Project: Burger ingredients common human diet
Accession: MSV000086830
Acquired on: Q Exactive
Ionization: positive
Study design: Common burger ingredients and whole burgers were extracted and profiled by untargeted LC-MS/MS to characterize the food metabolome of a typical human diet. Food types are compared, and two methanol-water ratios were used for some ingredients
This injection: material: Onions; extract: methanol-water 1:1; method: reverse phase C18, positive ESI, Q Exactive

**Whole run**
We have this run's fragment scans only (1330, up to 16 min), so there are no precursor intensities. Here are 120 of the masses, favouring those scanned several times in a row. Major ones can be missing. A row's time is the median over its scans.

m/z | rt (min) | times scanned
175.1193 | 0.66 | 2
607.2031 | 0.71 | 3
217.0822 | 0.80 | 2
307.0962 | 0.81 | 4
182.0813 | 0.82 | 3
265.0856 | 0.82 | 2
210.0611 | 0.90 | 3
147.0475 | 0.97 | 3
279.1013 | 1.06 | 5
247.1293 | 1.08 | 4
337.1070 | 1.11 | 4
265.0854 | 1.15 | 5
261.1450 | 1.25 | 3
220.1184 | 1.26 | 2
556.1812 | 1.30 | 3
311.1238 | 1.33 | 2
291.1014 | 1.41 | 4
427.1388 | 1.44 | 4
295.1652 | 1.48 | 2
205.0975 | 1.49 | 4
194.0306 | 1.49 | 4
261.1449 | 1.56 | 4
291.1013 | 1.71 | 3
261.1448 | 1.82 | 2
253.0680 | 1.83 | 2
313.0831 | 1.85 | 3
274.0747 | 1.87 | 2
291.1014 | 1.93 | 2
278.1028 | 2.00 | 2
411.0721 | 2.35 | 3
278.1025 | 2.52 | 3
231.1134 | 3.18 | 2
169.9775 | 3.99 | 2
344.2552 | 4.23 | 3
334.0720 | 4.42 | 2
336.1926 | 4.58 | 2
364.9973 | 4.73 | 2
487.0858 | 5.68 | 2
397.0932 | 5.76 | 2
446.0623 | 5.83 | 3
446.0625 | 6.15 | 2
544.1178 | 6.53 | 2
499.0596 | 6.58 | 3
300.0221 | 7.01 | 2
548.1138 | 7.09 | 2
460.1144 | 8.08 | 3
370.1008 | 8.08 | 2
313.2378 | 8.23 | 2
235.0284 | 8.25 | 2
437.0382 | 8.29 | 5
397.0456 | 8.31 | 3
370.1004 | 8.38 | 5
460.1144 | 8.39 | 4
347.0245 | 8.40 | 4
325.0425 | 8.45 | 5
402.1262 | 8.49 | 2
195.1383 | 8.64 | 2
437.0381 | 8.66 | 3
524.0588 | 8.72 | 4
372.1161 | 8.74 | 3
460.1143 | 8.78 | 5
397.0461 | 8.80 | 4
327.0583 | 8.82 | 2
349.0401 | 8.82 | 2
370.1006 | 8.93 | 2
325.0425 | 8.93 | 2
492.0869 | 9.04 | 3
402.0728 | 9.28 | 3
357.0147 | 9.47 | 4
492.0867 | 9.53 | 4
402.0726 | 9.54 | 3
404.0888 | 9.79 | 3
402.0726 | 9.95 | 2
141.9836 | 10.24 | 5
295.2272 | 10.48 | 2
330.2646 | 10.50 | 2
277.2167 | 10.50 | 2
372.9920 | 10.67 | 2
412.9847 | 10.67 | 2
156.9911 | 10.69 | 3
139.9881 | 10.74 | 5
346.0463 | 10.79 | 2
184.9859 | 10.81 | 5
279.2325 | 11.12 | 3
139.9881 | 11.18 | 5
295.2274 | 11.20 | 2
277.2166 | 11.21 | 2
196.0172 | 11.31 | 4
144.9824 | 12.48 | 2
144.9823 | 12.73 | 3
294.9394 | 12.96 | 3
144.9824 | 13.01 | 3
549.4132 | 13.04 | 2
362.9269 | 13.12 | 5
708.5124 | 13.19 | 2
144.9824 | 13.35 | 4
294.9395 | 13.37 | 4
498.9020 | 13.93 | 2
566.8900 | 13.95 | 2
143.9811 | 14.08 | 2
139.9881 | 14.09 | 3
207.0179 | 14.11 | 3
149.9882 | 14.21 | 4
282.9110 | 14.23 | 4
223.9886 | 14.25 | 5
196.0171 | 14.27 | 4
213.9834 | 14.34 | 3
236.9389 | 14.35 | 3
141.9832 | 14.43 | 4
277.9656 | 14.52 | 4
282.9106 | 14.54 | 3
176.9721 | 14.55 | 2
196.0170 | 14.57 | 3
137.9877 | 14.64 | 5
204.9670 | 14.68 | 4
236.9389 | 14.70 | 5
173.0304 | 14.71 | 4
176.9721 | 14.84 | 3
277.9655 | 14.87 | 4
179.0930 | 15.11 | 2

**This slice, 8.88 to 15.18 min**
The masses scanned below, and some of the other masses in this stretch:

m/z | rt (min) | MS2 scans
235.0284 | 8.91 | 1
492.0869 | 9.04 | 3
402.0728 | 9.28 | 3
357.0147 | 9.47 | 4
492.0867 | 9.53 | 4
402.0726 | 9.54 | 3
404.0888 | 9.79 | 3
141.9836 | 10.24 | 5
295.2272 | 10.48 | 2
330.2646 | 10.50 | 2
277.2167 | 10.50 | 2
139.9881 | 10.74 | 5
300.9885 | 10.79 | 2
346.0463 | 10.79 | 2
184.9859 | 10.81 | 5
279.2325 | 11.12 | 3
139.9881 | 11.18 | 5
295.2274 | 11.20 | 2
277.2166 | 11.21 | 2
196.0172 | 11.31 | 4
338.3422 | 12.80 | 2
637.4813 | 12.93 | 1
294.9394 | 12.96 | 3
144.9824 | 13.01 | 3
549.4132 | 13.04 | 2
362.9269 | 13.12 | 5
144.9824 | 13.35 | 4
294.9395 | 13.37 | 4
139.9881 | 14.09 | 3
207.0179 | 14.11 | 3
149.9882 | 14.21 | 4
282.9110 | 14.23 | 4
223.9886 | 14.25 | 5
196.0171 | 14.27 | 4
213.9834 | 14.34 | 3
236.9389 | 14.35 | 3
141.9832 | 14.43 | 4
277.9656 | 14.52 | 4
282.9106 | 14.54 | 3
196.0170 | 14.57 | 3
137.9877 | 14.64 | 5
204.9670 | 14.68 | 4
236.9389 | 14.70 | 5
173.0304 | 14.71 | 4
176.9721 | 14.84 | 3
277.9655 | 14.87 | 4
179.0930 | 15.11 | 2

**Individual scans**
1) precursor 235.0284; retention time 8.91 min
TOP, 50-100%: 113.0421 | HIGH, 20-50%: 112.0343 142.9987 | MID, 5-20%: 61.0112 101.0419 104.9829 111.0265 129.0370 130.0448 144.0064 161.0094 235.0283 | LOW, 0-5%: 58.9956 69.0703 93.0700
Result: Fragment formulas: 161.0094 C6H9OS2+, 142.9987 C6H7S2+, 129.0370 C6H9OS+, 113.0421 C6H9S+, 111.0265 C6H7S+, 104.9829 C3H5S2+. The ion is C9H15OS3+.

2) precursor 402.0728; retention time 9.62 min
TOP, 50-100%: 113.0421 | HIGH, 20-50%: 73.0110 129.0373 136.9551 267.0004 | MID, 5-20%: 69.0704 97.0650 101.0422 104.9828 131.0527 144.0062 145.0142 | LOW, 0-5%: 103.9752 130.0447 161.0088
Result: Assigned product ions: 129.0373 C6H9OS+, 113.0421 C6H9S+. Ion C16H15F3N3O4S+; neutral C16H14F3N3O4S, RDBE 10; structure open.

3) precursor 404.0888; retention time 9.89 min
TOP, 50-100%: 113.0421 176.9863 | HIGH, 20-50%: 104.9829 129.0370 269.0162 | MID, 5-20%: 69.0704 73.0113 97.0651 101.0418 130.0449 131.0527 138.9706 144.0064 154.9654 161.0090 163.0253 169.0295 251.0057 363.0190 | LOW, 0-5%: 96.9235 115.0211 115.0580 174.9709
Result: Assigned ions: 113.0421 C6H9S+, 101.0418 C5H9S+, 97.0651 C6H9O+. Ion C16H17F3N3O4S+; neutral C16H16F3N3O4S, RDBE 9; structure open.

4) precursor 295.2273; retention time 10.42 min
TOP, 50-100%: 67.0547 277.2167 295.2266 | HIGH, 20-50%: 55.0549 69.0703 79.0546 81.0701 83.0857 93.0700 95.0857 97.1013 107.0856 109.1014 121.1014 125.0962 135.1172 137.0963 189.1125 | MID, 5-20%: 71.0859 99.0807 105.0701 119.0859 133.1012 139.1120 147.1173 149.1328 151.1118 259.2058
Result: Assigned ions: 277.2167 C18H29O2+, 67.0547 C5H7+. The ion is C18H31O3+.

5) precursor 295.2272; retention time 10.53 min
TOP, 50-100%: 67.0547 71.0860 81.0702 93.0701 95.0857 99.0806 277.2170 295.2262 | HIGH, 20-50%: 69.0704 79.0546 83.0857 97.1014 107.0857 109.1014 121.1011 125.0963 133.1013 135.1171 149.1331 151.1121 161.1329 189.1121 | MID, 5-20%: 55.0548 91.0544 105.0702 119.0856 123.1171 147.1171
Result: The ion is C18H31O3+.

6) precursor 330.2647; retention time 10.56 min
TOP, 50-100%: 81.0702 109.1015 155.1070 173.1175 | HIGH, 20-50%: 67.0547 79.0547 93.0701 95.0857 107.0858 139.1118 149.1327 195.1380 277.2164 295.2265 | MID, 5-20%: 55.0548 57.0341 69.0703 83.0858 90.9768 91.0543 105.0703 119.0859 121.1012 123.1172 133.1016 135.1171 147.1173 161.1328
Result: Peaks explained: 173.1175 C9H17O3+, 155.1070 C9H15O2+, 109.1015 C8H13+, 81.0702 C6H9+. The ion is C18H36NO4+.

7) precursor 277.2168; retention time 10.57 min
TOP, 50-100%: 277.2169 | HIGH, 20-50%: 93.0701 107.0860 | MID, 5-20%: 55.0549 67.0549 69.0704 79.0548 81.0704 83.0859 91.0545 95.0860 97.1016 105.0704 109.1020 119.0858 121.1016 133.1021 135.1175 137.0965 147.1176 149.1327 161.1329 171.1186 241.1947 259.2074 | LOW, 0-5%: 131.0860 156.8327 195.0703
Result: Fragment formulas: 107.0860 C8H11+, 93.0701 C7H9+, 81.0704 C6H9+. The ion is C18H29O2+.

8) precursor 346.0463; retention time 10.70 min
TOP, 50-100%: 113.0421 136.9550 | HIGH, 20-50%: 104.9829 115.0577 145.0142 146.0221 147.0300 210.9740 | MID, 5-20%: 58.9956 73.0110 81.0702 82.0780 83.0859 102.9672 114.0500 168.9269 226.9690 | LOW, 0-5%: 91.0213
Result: Formula: undetermined. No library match.

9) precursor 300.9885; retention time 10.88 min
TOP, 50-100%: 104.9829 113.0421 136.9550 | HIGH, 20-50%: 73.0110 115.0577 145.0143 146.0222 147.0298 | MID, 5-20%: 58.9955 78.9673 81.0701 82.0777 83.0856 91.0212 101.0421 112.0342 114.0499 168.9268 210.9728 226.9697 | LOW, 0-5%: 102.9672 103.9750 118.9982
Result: Formula: undetermined. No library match.

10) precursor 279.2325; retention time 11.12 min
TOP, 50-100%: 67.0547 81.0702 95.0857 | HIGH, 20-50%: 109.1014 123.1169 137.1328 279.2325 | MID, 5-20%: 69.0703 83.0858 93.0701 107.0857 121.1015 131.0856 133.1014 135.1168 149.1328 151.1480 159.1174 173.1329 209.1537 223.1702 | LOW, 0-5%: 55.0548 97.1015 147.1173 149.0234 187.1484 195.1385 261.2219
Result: Assigned product ions: 95.0857 C7H11+, 81.0702 C6H9+. The ion is C18H31O2+. Class: Fatty Acyls.

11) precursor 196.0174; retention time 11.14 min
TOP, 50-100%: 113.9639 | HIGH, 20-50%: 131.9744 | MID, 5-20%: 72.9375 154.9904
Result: Reads as inorganic or metal-containing ion.

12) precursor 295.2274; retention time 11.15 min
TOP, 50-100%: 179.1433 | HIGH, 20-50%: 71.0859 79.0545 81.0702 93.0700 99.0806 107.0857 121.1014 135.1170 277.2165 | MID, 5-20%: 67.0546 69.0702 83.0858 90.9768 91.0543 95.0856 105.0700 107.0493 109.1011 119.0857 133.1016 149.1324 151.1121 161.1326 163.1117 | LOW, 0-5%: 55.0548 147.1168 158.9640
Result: Assigned ions: 277.2165 C18H29O2+, 179.1433 C12H19O+, 71.0859 C5H11+. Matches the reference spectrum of FA 18:3;O: C18H30O3, ion [M+H]+. Class: fatty acid.

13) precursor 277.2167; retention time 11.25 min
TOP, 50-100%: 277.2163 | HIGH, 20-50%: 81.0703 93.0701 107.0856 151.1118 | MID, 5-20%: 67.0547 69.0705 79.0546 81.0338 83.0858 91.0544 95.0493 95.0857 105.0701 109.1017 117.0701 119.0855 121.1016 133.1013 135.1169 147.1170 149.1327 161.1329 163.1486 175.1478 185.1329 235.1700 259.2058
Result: Comes out with scan 12, and together they fit one molecule, C18H30O3, as [M+H]+ there and [M+H-H2O]+ here. So this ion is probably C18H29O2+.

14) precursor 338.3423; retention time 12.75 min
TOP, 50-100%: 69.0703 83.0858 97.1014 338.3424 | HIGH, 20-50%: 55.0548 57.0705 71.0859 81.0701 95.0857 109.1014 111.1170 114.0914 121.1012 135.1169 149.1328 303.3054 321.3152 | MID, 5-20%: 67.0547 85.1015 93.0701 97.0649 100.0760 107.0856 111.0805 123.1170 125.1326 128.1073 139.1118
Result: Fragment formulas: 97.1014 C7H13+, 83.0858 C6H11+, 69.0703 C5H9+. The ion is C22H44NO+. Class: Fatty Acyls. Possibly formed in the source.

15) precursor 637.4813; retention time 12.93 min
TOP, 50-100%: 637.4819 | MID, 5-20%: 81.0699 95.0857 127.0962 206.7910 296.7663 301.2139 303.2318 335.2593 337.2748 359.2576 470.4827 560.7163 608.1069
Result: Tentative composition C39H66NaO5+.

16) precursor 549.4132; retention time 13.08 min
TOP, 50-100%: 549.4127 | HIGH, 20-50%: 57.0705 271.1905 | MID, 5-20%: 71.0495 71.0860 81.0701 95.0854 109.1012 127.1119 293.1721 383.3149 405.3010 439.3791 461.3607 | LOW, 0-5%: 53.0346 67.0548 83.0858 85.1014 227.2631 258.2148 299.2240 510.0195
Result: Assigned product ions: 271.1905 C15H27O4+, 127.1119 C8H15O+, 57.0705 C4H9+. Tentative composition C31H58NaO6+.

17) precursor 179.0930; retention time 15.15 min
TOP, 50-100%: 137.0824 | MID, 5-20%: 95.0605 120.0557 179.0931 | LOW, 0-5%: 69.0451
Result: Fragments: 137.0824 C6H9N4+, 120.0557 C6H6N3+, 95.0605 C5H7N2+, 69.0451 C3H5N2+. The ion is C8H11N4O+.

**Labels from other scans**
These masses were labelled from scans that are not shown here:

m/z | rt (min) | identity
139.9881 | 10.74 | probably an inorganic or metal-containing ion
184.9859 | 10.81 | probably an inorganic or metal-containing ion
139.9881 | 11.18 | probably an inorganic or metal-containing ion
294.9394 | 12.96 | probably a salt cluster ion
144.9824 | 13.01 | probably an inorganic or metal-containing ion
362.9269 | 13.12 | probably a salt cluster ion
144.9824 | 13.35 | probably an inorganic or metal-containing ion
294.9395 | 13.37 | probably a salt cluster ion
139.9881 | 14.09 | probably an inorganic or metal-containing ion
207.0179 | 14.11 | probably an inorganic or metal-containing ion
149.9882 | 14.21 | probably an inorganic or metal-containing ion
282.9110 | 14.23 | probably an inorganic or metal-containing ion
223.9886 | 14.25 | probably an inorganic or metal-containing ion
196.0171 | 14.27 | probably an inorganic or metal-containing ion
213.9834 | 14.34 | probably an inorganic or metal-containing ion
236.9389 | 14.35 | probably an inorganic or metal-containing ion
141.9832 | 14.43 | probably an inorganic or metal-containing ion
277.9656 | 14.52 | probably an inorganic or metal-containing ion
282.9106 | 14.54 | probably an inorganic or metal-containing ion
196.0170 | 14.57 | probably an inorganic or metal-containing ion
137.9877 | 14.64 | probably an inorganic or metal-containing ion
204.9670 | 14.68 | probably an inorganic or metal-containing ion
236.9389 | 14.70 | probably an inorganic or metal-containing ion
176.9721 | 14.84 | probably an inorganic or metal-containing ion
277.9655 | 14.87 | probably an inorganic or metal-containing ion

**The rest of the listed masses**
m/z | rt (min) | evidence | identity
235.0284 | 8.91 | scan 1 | C9H15OS3+
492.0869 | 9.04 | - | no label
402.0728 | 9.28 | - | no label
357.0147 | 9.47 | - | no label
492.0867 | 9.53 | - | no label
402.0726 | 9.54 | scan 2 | C16H15F3N3O4S+
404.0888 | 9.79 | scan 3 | C16H17F3N3O4S+
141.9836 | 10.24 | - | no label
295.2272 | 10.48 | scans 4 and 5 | C18H31O3+
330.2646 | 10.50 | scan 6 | C18H36NO4+
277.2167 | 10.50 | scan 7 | C18H29O2+
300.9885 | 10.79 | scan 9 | no label
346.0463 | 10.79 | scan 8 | no label
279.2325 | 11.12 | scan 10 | C18H31O2+
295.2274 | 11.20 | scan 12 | putatively FA 18:3;O, C18H30O3 [M+H]+
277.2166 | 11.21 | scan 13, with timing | probably [M+H-H2O]+ of the molecule that gives 295.2274 (putatively FA 18:3;O)
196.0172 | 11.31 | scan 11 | probably an inorganic or metal-containing ion
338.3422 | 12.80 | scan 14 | C22H44NO+
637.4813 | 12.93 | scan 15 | tentatively C39H66NaO5+
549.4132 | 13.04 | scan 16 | tentatively C31H58NaO6+
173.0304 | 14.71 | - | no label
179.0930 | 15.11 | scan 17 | C8H11N4O+

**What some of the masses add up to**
- At 11.20 min, 2 masses probably come from one molecule, putatively FA 18:3;O (C18H30O3): 295.2274 [M+H]+ and 277.2166 [M+H-H2O]+.